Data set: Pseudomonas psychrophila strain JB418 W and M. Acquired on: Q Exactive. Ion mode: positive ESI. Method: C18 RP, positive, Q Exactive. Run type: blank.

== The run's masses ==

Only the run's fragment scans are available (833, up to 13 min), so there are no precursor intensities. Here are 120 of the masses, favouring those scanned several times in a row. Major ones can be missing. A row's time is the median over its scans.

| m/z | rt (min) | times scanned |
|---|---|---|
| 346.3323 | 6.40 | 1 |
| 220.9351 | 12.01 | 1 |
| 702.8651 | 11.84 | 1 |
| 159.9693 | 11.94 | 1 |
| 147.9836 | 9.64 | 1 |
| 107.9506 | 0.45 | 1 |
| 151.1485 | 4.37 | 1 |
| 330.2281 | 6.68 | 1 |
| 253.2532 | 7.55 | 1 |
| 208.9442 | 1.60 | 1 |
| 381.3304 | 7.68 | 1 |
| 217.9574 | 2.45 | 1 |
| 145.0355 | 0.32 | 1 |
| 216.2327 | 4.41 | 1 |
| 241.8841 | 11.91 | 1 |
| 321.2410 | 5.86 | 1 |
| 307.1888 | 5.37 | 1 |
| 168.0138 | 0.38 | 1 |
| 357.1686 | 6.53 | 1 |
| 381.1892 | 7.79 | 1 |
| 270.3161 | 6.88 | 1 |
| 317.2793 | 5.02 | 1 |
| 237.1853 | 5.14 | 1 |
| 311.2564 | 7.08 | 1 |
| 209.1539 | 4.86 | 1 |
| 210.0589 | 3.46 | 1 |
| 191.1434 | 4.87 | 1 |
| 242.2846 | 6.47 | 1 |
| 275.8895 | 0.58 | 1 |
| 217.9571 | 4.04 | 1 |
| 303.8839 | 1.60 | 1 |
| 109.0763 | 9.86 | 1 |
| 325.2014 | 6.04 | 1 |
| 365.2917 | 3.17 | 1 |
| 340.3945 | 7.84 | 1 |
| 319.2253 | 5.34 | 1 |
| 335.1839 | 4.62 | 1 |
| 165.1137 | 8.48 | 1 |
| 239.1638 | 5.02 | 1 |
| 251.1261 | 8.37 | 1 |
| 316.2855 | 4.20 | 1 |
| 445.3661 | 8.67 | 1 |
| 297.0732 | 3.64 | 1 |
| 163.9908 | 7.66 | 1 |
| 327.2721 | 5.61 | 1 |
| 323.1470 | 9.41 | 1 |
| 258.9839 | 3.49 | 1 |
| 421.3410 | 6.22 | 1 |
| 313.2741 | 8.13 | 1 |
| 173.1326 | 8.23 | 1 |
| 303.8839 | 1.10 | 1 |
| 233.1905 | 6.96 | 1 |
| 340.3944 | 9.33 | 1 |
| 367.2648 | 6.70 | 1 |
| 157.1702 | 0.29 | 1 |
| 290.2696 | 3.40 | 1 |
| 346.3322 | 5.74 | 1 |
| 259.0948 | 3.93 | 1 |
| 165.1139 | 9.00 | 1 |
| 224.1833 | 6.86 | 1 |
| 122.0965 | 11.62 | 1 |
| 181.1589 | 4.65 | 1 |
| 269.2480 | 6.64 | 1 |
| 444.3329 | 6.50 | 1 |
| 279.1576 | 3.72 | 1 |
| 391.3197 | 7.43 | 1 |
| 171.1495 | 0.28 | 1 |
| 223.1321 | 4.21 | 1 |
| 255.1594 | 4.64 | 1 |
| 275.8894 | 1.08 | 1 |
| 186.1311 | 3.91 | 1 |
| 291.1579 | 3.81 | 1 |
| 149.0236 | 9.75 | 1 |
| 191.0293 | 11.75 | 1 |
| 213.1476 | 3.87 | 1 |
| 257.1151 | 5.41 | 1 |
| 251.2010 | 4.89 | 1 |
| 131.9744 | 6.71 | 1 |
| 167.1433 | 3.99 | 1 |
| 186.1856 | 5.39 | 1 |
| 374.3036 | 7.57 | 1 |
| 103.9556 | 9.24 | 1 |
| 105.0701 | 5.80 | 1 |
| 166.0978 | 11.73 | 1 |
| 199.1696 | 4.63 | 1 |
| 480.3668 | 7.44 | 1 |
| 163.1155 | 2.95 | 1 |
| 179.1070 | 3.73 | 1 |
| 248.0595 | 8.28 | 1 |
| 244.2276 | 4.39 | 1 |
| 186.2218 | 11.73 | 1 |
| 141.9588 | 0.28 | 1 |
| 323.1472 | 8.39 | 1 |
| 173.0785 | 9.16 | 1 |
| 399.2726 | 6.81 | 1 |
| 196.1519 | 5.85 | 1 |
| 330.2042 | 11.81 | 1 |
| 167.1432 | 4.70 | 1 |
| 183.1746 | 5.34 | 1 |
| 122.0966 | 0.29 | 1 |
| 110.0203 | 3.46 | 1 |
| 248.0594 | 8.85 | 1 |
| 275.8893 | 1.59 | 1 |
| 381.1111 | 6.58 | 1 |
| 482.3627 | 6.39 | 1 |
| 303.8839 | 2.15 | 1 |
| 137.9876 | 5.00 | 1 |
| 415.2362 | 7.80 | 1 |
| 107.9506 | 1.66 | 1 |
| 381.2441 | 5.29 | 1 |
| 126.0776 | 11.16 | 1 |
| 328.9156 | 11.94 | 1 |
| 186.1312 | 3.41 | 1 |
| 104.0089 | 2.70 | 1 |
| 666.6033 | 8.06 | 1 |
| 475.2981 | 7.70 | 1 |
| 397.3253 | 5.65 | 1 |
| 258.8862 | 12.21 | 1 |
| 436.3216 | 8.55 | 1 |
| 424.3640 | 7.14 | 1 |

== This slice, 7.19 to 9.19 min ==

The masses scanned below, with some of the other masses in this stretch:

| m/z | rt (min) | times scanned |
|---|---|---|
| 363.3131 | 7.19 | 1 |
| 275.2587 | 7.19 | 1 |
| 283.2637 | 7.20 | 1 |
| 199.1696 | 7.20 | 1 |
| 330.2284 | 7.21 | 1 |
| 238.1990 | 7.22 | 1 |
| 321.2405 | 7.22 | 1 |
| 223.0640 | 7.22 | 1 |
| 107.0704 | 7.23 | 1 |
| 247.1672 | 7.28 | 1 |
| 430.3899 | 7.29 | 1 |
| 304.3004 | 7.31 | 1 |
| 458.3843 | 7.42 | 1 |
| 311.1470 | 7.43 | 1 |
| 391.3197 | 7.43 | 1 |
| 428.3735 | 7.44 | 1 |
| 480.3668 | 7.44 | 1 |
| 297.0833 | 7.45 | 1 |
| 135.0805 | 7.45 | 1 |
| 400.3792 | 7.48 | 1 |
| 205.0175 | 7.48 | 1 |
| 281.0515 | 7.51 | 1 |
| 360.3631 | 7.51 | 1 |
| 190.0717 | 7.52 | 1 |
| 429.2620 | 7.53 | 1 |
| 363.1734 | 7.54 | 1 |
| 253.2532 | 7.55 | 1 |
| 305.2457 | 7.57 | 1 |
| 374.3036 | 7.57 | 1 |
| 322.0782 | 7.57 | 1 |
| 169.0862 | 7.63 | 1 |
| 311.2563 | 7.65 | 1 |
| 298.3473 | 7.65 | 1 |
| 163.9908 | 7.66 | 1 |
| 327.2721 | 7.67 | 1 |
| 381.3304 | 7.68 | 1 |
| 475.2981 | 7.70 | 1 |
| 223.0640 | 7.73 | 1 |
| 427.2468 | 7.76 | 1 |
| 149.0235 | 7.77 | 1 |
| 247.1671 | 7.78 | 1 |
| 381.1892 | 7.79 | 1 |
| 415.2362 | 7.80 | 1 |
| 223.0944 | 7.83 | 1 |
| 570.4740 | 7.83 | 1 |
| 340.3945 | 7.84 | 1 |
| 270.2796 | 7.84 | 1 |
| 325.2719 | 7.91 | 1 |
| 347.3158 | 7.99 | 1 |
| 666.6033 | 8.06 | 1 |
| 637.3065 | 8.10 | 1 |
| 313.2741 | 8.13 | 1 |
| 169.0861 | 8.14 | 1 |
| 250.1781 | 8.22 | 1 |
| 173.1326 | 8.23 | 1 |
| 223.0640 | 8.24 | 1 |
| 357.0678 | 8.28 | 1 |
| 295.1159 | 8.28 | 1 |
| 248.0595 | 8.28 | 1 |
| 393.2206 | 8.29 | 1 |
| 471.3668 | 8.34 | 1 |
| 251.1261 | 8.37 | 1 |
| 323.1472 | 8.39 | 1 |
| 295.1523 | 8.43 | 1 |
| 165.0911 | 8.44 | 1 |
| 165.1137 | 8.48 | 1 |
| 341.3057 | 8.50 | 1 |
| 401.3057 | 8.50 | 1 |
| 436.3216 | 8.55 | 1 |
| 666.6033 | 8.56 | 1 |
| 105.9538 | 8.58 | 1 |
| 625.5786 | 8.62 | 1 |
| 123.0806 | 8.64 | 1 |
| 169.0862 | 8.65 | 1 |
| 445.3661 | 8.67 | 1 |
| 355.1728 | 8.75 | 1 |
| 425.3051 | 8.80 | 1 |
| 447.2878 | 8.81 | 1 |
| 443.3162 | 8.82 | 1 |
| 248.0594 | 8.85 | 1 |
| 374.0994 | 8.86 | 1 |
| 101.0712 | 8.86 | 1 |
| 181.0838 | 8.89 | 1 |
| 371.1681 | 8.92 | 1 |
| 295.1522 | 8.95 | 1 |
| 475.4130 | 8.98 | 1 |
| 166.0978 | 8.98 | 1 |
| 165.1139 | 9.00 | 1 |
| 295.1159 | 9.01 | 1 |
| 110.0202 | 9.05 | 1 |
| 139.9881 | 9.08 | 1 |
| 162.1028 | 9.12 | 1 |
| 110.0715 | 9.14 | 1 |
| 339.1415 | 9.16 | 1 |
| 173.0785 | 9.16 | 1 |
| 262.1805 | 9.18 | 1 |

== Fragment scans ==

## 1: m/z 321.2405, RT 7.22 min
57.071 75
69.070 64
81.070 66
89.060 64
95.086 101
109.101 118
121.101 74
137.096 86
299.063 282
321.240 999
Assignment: Ion formula probably C18H34NaO3+. This spectrum alone may not be enough to confirm it. (p = 0.73).
Structure candidates for C18H34O3 [M+Na]+, most likely first:
- FA 18:1+1O, CCCCCCCCC1OC1CCCCCCCC(=O)O 0.27
- none of these 0.73
Fragment ions:
- 57.071 C4H9+
- 69.070 C5H9+
- 81.070 C6H9+
- 95.086 C7H11+
- 109.101 C8H13+
- 121.101 C9H13+
- 137.096 C9H13O+
- 321.240 C18H34NaO3+ (precursor)

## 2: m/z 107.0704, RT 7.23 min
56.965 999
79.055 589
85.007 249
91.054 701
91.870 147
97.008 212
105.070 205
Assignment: Ion formula probably C4H11O3+. May be an in-source fragment. Some main peaks are unassigned, so the spectrum may be mixed.

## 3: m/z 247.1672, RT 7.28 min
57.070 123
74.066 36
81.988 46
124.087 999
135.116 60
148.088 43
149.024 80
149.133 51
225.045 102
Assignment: Ion formula probably C12H19N6+. Another ion of the same compound would help confirm this. (p = 0.72).
Fragment ions:
- 57.070 C4H9+
- 124.087 C6H10N3+

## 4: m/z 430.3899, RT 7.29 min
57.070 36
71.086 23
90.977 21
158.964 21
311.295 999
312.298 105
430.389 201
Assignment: Tentatively bis(2-hydroxyethyl)-methyl-(2-octadecanoyloxyethyl)azanium, CCCCCCCCCCCCCCCCCC(=O)OCC[N+](C)(CCO)CCO or a related isomer (C25H52NO4, [M]+). (p = 0.61).
Fragment ions:
- 311.295 C20H39O2+
- 430.389 C25H52NO4+ (precursor)

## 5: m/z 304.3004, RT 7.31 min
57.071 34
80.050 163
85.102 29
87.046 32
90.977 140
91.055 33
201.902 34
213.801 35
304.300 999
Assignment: [M]+ of C21H38N; probably Cetylpyridinium, CCCCCCCCCCCCCCCC[n+]1ccccc1 or a near isomer. (p = 0.89). Class: Pyridines and derivatives.
Fragment ions:
- 57.071 C4H9+
- 80.050 C5H6N+
- 85.102 C6H13+
- 91.055 C7H7+
- 304.300 C21H38N+ (precursor)

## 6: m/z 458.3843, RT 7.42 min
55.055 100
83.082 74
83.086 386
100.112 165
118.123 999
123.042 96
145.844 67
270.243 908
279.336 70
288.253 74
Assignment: Likely formula C26H51NO5 ([M+H]+, ion C26H52NO5+). (p = 0.96).
Fragment ions:
- 55.055 C4H7+
- 83.086 C6H11+
- 100.112 C6H14N+
- 118.123 C6H16NO+
- 270.243 C16H32NO2+
- 288.253 C16H34NO3+

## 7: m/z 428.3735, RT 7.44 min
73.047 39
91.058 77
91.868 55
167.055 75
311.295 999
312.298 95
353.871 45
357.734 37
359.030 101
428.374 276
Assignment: Candidate ion formulas, none certain: C25H50NO4+, score 0.08. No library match.

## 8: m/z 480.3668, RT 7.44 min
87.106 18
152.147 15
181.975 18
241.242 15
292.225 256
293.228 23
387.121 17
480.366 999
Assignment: Appears at about the same time as scan 6, and together they fit one molecule, C26H51NO5, as [M+H]+ there and [M+Na]+ here. That would make the ion C26H51NNaO5+.
Fragment ions:
- 292.225 C16H31NNaO2+
- 480.366 C26H51NNaO5+ (precursor)

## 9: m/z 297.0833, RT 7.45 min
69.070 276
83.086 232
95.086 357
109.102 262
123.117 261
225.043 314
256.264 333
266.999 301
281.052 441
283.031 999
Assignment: Reads as metal adduct ion. (p = 0.59)

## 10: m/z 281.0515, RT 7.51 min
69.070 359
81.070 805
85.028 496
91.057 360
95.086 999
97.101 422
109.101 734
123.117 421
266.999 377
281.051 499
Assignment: Fragments with one fitting formula: 85.028 C4H5O2+, 69.070 C5H9+. No formula scored well. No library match.

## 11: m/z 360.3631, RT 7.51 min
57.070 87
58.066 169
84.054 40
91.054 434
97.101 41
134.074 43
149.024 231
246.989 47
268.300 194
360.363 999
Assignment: [M]+ of C25H46N: Cetalkonium, CCCCCCCCCCCCCCCC[N+](C)(C)Cc1ccccc1, or an isomer much like it. (p = 0.92). Class: Benzene and substituted derivatives.
Fragment ions:
- 57.070 C4H9+
- 58.066 C3H8N+
- 91.054 C7H7+
- 97.101 C7H13+
- 268.300 C18H38N+ (C7H8 lost)
- 360.363 C25H46N+ (precursor)

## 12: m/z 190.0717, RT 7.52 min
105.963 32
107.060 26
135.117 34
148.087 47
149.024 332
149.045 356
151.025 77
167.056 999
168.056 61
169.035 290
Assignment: Reads as siloxane background ion. (p = 0.95)

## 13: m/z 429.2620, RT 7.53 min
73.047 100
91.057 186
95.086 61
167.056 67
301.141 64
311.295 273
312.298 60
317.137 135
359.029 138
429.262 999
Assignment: Fragments with one fitting formula: 95.086 C7H11+. No formula scored well. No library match.

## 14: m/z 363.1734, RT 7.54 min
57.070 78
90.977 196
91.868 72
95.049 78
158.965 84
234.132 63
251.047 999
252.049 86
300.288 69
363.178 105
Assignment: Likely 2-Ethylhexyl diphenyl phosphate, CCCCC(CC)COP(=O)(Oc1ccccc1)Oc1ccccc1 (C20H27O4P, [M+H]+). (p = 0.74).
Structure candidates for C20H27O4P [M+H]+, most likely first:
- 2-Ethylhexyl diphenyl phosphate, CCCCC(CC)COP(=O)(Oc1ccccc1)Oc1ccccc1 0.74
- octyl diphenyl phosphate, CCCCCCCCOP(=O)(Oc1ccccc1)Oc1ccccc1 0.06
- none of these 0.20
Fragment ions:
- 57.070 C4H9+
- 95.049 C6H7O+
- 251.047 C12H12O4P+

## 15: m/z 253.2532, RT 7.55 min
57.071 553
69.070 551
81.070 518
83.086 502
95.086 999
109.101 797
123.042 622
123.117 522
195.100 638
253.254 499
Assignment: Ion formula probably C17H33O+. (p = 0.80).
Fragment ions:
- 57.071 C4H9+
- 69.070 C5H9+
- 81.070 C6H9+
- 83.086 C6H11+
- 95.086 C7H11+
- 109.101 C8H13+
- 123.117 C9H15+
- 253.254 C17H33O+ (precursor)

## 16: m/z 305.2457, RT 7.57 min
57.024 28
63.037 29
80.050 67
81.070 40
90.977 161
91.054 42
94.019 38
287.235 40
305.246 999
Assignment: Neutral losses: H2O to 287.235. Fragments with one fitting formula: 91.054 C7H7+, 81.070 C6H9+, 80.050 C5H6N+. No formula scored well. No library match.

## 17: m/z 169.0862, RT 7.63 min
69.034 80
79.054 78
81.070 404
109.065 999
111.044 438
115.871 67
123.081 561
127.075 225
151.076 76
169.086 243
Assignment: Likely formula C9H12O3 ([M+H]+, ion C9H13O3+). (p = 0.96).
Structure candidates for C9H12O3 [M+H]+, most likely first:
- 3-methyl-2-(3-oxobutyl)-2H-furan-5-one, CC(=O)CCC1OC(=O)C=C1C 0.40
- 3,5-dimethyl-5-(2-oxopropyl)furan-2-one, CC(=O)CC1(C)C=C(C)C(=O)O1 0.10
- CC(=O)CCC1=C(C)COC1=O (in silico) 0.05
- none of these 0.45
Fragment ions:
- 69.034 C4H5O+
- 79.054 C6H7+ (C3H6O3 lost)
- 81.070 C6H9+ (C3H4O3 lost)
- 109.065 C7H9O+ (C2H4O2 lost)
- 111.044 C6H7O2+ (C3H6O lost)
- 123.081 C8H11O+ (CH2O2 lost)
- 127.075 C7H11O2+ (C2H2O lost)
- 151.076 C9H11O2+ (H2O lost)
- 169.086 C9H13O3+ (precursor)

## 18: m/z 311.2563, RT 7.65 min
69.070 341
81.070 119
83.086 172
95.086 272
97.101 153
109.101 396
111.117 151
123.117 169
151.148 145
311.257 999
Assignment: Fragments with one fitting formula: 151.148 C11H19+, 123.117 C9H15+, 111.117 C8H15+, 109.101 C8H13+, 97.101 C7H13+, 95.086 C7H11+, 83.086 C6H11+, 81.070 C6H9+, 69.070 C5H9+. No formula scored well. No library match.

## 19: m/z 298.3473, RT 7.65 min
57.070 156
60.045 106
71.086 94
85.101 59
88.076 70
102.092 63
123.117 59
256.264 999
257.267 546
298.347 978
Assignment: Ion formula probably C20H44N+. Some main peaks are unassigned, so the spectrum may be mixed.

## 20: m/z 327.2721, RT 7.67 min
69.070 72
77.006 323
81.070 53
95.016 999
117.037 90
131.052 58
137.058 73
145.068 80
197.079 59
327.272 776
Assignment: Fragments with one fitting formula: 81.070 C6H9+, 69.070 C5H9+. No formula scored well. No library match.

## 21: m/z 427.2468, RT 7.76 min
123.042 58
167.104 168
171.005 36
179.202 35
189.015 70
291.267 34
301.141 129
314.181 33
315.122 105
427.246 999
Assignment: Likely formula C24H36O5 ([M+Na]+, ion C24H36NaO5+). (p = 0.94). Class: Benzene and substituted derivatives.
Structure candidates for C24H36O5 [M+Na]+, most likely first:
- CCCCC(CC)COC(=O)c1ccccc1C(=O)OCC(CC)CCC(C)=O (in silico) 0.08
- 2-O-octanoyl 1-O-octyl benzene-1,2-dicarboxylate, CCCCCCCCOC(=O)c1ccccc1C(=O)OC(=O)CCCCCCC 0.05
- none of these 0.87
Fragment ions:
- 123.042 C5H8NaO2+
- 167.104 C8H16NaO2+
- 189.015 C8H6NaO4+
- 301.141 C16H22NaO4+
- 427.246 C24H36NaO5+ (precursor)

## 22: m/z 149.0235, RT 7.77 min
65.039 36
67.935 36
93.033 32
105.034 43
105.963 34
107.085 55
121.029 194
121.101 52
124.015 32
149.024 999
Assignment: The ion is C8H5O3+. (p = 0.98).
Fragment ions:
- 65.039 C5H5+ (C3O3 lost)
- 93.033 C6H5O+ (C2O2 lost)
- 105.034 C7H5O+ (CO2 lost)
- 121.029 C7H5O2+ (CO lost)
- 124.015 C6H4O3+•
- 149.024 C8H5O3+ (precursor)

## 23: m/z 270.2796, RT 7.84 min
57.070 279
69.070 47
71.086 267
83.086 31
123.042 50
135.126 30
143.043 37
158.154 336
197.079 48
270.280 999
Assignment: Likely formula C17H35NO ([M+H]+, ion C17H36NO+). (p = 0.95).
Structure candidates for C17H35NO [M+H]+, most likely first:
- N,N-bis(2-ethylhexyl)formamide, CCCCC(CC)CN(C=O)CC(CC)CCCC 0.28
- N,N-dioctylformamide, CCCCCCCCN(C=O)CCCCCCCC 0.06
- N-octylnonanamide, CCCCCCCCNC(=O)CCCCCCCC 0.04
- none of these 0.62
Fragment ions:
- 57.070 C4H9+
- 69.070 C5H9+
- 71.086 C5H11+
- 83.086 C6H11+
- 158.154 C9H20NO+
- 270.280 C17H36NO+ (precursor)

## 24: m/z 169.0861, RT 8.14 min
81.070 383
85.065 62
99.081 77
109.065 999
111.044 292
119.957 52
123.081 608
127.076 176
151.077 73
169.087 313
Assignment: Likely formula C9H12O3 ([M+H]+, ion C9H13O3+). (p = 0.95).
Structure candidates for C9H12O3 [M+H]+, most likely first:
- 3-methyl-2-(3-oxobutyl)-2H-furan-5-one, CC(=O)CCC1OC(=O)C=C1C 0.40
- 3,5-dimethyl-5-(2-oxopropyl)furan-2-one, CC(=O)CC1(C)C=C(C)C(=O)O1 0.10
- CC(=O)CCC1=C(C)COC1=O (in silico) 0.05
- none of these 0.45
Fragment ions:
- 81.070 C6H9+ (C3H4O3 lost)
- 85.065 C5H9O+ (C4H4O2 lost)
- 99.081 C6H11O+ (C3H2O2 lost)
- 109.065 C7H9O+ (C2H4O2 lost)
- 111.044 C6H7O2+ (C3H6O lost)
- 123.081 C8H11O+ (CH2O2 lost)
- 127.076 C7H11O2+ (C2H2O lost)
- 151.077 C9H11O2+ (H2O lost)
- 169.087 C9H13O3+ (precursor)

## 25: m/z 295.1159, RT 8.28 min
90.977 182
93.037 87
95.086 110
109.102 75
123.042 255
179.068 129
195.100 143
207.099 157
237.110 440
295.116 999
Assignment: The ion is C13H20NaO6+. (p = 0.96).
Fragment ions:
- 95.086 C7H11+
- 109.102 C8H13+
- 123.042 C5H8NaO2+
- 179.068 C8H12NaO3+
- 195.100 C9H16NaO3+
- 207.099 C10H16NaO3+ (C3H4O3 lost)
- 237.110 C11H18NaO4+ (C2H2O2 lost)
- 295.116 C13H20NaO6+ (precursor)

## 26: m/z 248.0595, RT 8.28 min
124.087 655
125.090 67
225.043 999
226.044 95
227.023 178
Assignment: Reads as siloxane background ion. (p = 0.95)

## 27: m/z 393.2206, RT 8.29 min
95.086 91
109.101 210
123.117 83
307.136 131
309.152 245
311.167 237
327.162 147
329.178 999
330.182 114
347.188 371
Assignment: Fragments with one fitting formula: 123.117 C9H15+, 109.101 C8H13+, 95.086 C7H11+. No formula scored well. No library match.

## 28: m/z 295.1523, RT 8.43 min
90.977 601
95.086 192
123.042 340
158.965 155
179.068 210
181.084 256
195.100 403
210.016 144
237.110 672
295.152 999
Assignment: Ion formula probably C14H24NaO5+. (p = 0.58).
Fragment ions:
- 95.086 C7H11+
- 123.042 C5H8NaO2+
- 179.068 C8H12NaO3+
- 181.084 C8H14NaO3+
- 195.100 C9H16NaO3+
- 237.110 C11H18NaO4+ (C3H6O lost)
- 295.152 C14H24NaO5+ (precursor)

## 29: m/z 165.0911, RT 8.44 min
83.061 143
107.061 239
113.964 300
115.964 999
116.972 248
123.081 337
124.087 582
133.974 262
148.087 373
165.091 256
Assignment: Likely formula C10H12O2 ([M+H]+, ion C10H13O2+). Some main peaks are unassigned, so the spectrum may be mixed.

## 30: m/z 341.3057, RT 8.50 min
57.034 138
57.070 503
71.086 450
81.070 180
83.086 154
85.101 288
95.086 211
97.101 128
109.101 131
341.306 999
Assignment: Likely the lipid MG 18:0 (C21H42O4, [M+H-H2O]+). (p = 0.81).
Fragment ions:
- 57.034 C3H5O+
- 57.070 C4H9+
- 71.086 C5H11+
- 81.070 C6H9+
- 83.086 C6H11+
- 85.101 C6H13+
- 95.086 C7H11+
- 97.101 C7H13+
- 109.101 C8H13+
- 341.306 C21H41O3+ (precursor)

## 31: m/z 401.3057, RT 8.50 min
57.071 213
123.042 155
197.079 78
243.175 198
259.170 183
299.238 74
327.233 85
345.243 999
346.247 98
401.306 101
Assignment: Likely formula C26H40O3 ([M+H]+, ion C26H41O3+). (p = 0.85).
Fragment ions:
- 57.071 C4H9+
- 243.175 C17H23O+
- 259.170 C17H23O2+
- 299.238 C21H31O+
- 327.233 C22H31O2+ (C4H10O lost)
- 345.243 C22H33O3+ (C4H8 lost)
- 401.306 C26H41O3+ (precursor)

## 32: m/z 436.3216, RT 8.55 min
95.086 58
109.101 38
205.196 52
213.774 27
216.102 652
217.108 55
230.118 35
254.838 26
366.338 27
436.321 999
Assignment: Candidate ion formulas, none certain: C29H42NO2+, score 0.79. If right, neutral C29H41NO2, [M+H]+. If C29H42NO2+: assigned ions: 230.118 C14H16NO2+, 216.102 C13H14NO2+, 205.196 C15H25+, 109.101 C8H13+, 95.086 C7H11+. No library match.

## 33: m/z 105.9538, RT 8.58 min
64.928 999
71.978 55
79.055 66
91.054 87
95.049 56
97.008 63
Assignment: Reads as inorganic or metal-containing ion. (p = 0.80)

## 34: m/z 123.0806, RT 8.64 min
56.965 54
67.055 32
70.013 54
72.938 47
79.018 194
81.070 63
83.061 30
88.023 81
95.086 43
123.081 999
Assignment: Likely formula C8H10O ([M+H]+, ion C8H11O+). (p = 0.96). Class: Benzene and substituted derivatives.
Structure candidates for C8H10O [M+H]+, most likely first:
- 4-Methylbenzyl alcohol, Cc1ccc(CO)cc1 0.04
- Benzyl methyl ether, COCc1ccccc1 0.04
- 1-Phenylethanol, CC(O)c1ccccc1 0.04
- 2-Methylbenzyl alcohol, Cc1ccccc1CO 0.04
- 2-Phenylethanol, OCCc1ccccc1 0.04
- none of these 0.80
Fragment ions:
- 67.055 C5H7+ (C3H4O lost)
- 79.018 C5H3O+ (C3H8 lost)
- 81.070 C6H9+ (C2H2O lost)
- 95.086 C7H11+ (CO lost)
- 123.081 C8H11O+ (precursor)

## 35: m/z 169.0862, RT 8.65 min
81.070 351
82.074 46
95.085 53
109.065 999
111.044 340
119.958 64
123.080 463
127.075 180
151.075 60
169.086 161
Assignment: Likely formula C9H12O3 ([M+H]+, ion C9H13O3+). (p = 0.96).
Structure candidates for C9H12O3 [M+H]+, most likely first:
- 3-methyl-2-(3-oxobutyl)-2H-furan-5-one, CC(=O)CCC1OC(=O)C=C1C 0.40
- 3,5-dimethyl-5-(2-oxopropyl)furan-2-one, CC(=O)CC1(C)C=C(C)C(=O)O1 0.10
- CC(=O)CCC1=C(C)COC1=O (in silico) 0.05
- none of these 0.45
Fragment ions:
- 81.070 C6H9+ (C3H4O3 lost)
- 95.085 C7H11+ (C2H2O3 lost)
- 109.065 C7H9O+ (C2H4O2 lost)
- 111.044 C6H7O2+ (C3H6O lost)
- 123.080 C8H11O+ (CH2O2 lost)
- 127.075 C7H11O2+ (C2H2O lost)
- 151.075 C9H11O2+ (H2O lost)
- 169.086 C9H13O3+ (precursor)

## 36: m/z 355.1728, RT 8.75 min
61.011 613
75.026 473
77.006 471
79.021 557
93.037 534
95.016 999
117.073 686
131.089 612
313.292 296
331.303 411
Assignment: No formula scored well. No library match.

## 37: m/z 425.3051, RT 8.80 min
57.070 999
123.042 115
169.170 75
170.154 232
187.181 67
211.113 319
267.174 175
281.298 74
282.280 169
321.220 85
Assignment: Fragments with one fitting formula: 170.154 C10H20NO+, 169.170 C10H21N2+. No formula scored well. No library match.

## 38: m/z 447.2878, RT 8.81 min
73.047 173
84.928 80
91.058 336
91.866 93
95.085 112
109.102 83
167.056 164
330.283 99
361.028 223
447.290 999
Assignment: Fragments with one fitting formula: 109.102 C8H13+, 95.085 C7H11+. No formula scored well. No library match.

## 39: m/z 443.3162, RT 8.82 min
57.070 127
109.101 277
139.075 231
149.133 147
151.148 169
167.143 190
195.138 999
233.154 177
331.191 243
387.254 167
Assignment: Neutral losses: C4H8 to 387.254. Candidate ion formulas, none certain: C28H43O4+, score 0.83. If C28H43O4+: assigned product ions: 387.254 C24H35O4+, 331.191 C20H27O4+, 233.154 C15H21O2+, 195.138 C12H19O2+, 167.143 C11H19O+, 151.148 C11H19+, 149.133 C11H17+, 139.075 C8H11O2+, 109.101 C8H13+, 57.070 C4H9+. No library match.

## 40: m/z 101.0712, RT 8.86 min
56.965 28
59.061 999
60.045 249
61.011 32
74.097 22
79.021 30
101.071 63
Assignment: Likely formula C4H8N2O ([M+H]+, ion C4H9N2O+). (p = 0.80).
Structure candidates for C4H8N2O [M+H]+, most likely first:
- N-(1-aminoethenyl)acetamide, C=C(N)NC(C)=O 0.19
- N-(methyliminomethyl)acetamide, CN=CNC(C)=O 0.07
- none of these 0.74
Fragment ions:
- 59.061 C2H7N2+ (C2H2O lost)
- 60.045 C2H6NO+ (C2H3N lost)
- 101.071 C4H9N2O+ (precursor)

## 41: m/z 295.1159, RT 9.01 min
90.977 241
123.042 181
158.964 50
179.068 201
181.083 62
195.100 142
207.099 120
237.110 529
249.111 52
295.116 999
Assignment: The ion is C13H20NaO6+. (p = 0.96).
Fragment ions:
- 123.042 C5H8NaO2+
- 179.068 C8H12NaO3+
- 195.100 C9H16NaO3+
- 207.099 C10H16NaO3+ (C3H4O3 lost)
- 237.110 C11H18NaO4+ (C2H2O2 lost)
- 295.116 C13H20NaO6+ (precursor)

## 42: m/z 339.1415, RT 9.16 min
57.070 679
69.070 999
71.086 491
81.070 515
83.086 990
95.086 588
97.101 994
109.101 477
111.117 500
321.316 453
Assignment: Fragments with one fitting formula: 111.117 C8H15+, 109.101 C8H13+, 97.101 C7H13+, 95.086 C7H11+, 83.086 C6H11+, 81.070 C6H9+, 71.086 C5H11+, 69.070 C5H9+. No formula scored well. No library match.

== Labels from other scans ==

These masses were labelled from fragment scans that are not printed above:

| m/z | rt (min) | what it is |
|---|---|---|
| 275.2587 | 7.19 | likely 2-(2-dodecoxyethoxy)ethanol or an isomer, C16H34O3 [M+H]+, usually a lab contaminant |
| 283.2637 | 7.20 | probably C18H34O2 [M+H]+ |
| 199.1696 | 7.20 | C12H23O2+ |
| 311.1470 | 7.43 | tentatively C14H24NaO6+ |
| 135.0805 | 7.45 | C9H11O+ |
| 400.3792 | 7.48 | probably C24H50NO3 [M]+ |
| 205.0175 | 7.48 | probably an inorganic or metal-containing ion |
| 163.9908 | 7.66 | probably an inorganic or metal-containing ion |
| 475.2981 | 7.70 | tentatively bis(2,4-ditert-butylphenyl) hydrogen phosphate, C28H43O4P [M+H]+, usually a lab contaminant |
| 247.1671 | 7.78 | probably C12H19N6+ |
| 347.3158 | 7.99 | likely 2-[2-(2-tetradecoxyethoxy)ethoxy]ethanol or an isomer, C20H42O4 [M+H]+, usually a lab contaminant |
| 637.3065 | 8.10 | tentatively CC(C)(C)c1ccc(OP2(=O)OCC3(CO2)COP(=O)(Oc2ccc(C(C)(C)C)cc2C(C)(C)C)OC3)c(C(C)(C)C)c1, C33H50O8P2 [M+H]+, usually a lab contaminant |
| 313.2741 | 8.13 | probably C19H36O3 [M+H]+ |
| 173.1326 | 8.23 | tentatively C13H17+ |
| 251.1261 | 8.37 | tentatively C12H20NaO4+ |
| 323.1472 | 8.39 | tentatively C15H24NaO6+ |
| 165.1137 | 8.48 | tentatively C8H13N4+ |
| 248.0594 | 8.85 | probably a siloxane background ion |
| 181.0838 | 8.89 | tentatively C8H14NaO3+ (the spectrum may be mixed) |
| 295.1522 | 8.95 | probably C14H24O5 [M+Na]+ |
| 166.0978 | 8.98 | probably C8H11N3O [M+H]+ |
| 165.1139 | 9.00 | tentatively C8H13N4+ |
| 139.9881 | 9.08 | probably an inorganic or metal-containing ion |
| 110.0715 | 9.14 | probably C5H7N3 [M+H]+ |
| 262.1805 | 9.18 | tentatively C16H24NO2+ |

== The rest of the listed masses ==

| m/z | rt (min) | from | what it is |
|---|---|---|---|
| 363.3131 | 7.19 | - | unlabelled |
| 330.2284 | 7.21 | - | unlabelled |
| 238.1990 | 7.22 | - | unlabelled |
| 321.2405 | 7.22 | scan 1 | tentatively C18H34NaO3+ |
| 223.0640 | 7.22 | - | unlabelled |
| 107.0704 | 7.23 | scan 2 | tentatively C4H11O3+ (the spectrum may be mixed) |
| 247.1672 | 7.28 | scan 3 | tentatively C12H19N6+ |
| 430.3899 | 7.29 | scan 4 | tentatively bis(2-hydroxyethyl)-methyl-(2-octadecanoyloxyethyl)azanium or an isomer, C25H52NO4 [M]+, usually a lab contaminant |
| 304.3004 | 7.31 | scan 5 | likely Cetylpyridinium or an isomer, C21H38N [M]+, usually a lab contaminant |
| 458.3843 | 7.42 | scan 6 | probably C26H51NO5 [M+H]+ |
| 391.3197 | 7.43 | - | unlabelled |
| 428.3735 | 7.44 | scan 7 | unlabelled |
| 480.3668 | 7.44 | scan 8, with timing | probably [M+Na]+ of the molecule that gives 458.3843 (C26H51NO5) |
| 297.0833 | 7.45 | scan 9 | probably a metal adduct ion |
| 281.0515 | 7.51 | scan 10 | unlabelled |
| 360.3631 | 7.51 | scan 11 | Cetalkonium or an isomer, C25H46N [M]+, usually a lab contaminant |
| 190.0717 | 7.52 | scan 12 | probably a siloxane background ion |
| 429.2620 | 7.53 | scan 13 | unlabelled |
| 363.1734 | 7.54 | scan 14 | likely 2-Ethylhexyl diphenyl phosphate, C20H27O4P [M+H]+, usually a lab contaminant |
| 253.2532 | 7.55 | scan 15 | tentatively C17H33O+ |
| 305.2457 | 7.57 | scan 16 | unlabelled |
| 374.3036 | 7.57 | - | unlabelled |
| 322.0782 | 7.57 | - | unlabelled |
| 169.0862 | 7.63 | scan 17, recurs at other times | probably C9H12O3 [M+H]+ (perhaps background, or a peak's tail) |
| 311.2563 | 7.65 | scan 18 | unlabelled |
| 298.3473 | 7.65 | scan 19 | tentatively C20H44N+ (the spectrum may be mixed) |
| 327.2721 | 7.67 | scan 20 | unlabelled |
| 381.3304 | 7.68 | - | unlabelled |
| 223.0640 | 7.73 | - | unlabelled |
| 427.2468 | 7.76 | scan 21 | probably C24H36O5 [M+Na]+ |
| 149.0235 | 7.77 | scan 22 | C8H5O3+ |
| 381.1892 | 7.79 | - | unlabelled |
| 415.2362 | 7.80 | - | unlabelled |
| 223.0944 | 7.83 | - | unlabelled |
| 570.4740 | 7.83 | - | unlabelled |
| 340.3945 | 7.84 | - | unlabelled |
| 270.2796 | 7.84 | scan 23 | probably C17H35NO [M+H]+ |
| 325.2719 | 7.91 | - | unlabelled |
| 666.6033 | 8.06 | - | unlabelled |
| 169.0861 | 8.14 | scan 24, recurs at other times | probably C9H12O3 [M+H]+ (perhaps background, or a peak's tail) |
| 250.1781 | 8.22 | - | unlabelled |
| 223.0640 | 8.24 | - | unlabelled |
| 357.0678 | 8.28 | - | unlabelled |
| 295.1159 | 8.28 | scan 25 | C13H20NaO6+ |
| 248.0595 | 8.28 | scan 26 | probably a siloxane background ion |
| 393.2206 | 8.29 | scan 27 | unlabelled |
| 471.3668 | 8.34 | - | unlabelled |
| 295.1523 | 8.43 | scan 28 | tentatively C14H24NaO5+ |
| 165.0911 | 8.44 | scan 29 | probably C10H12O2 [M+H]+ (the spectrum may be mixed) |
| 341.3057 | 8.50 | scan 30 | likely MG 18:0, C21H42O4 [M+H-H2O]+ |
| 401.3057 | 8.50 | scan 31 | probably C26H40O3 [M+H]+ |
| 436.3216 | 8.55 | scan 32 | unlabelled |
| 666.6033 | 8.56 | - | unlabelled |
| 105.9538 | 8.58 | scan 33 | probably an inorganic or metal-containing ion |
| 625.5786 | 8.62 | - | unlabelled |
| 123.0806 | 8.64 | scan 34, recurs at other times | probably C8H10O [M+H]+ (perhaps background, or a peak's tail) |
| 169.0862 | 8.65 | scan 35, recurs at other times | probably C9H12O3 [M+H]+ (perhaps background, or a peak's tail) |
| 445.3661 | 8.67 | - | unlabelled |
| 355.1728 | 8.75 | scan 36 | unlabelled |
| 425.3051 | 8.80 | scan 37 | unlabelled |
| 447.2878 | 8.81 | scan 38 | unlabelled |
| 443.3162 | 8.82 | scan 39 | unlabelled |
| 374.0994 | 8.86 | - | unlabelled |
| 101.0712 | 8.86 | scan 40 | probably C4H8N2O [M+H]+ |
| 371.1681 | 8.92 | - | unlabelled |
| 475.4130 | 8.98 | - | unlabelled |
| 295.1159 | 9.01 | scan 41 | C13H20NaO6+ |
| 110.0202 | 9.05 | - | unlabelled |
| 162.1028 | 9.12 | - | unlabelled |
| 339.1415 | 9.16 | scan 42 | unlabelled |
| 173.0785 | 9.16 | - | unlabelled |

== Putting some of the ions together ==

- At 7.42 min, 2 masses probably come from one molecule, C26H51NO5: 458.3843 [M+H]+ and 480.3668 [M+Na]+.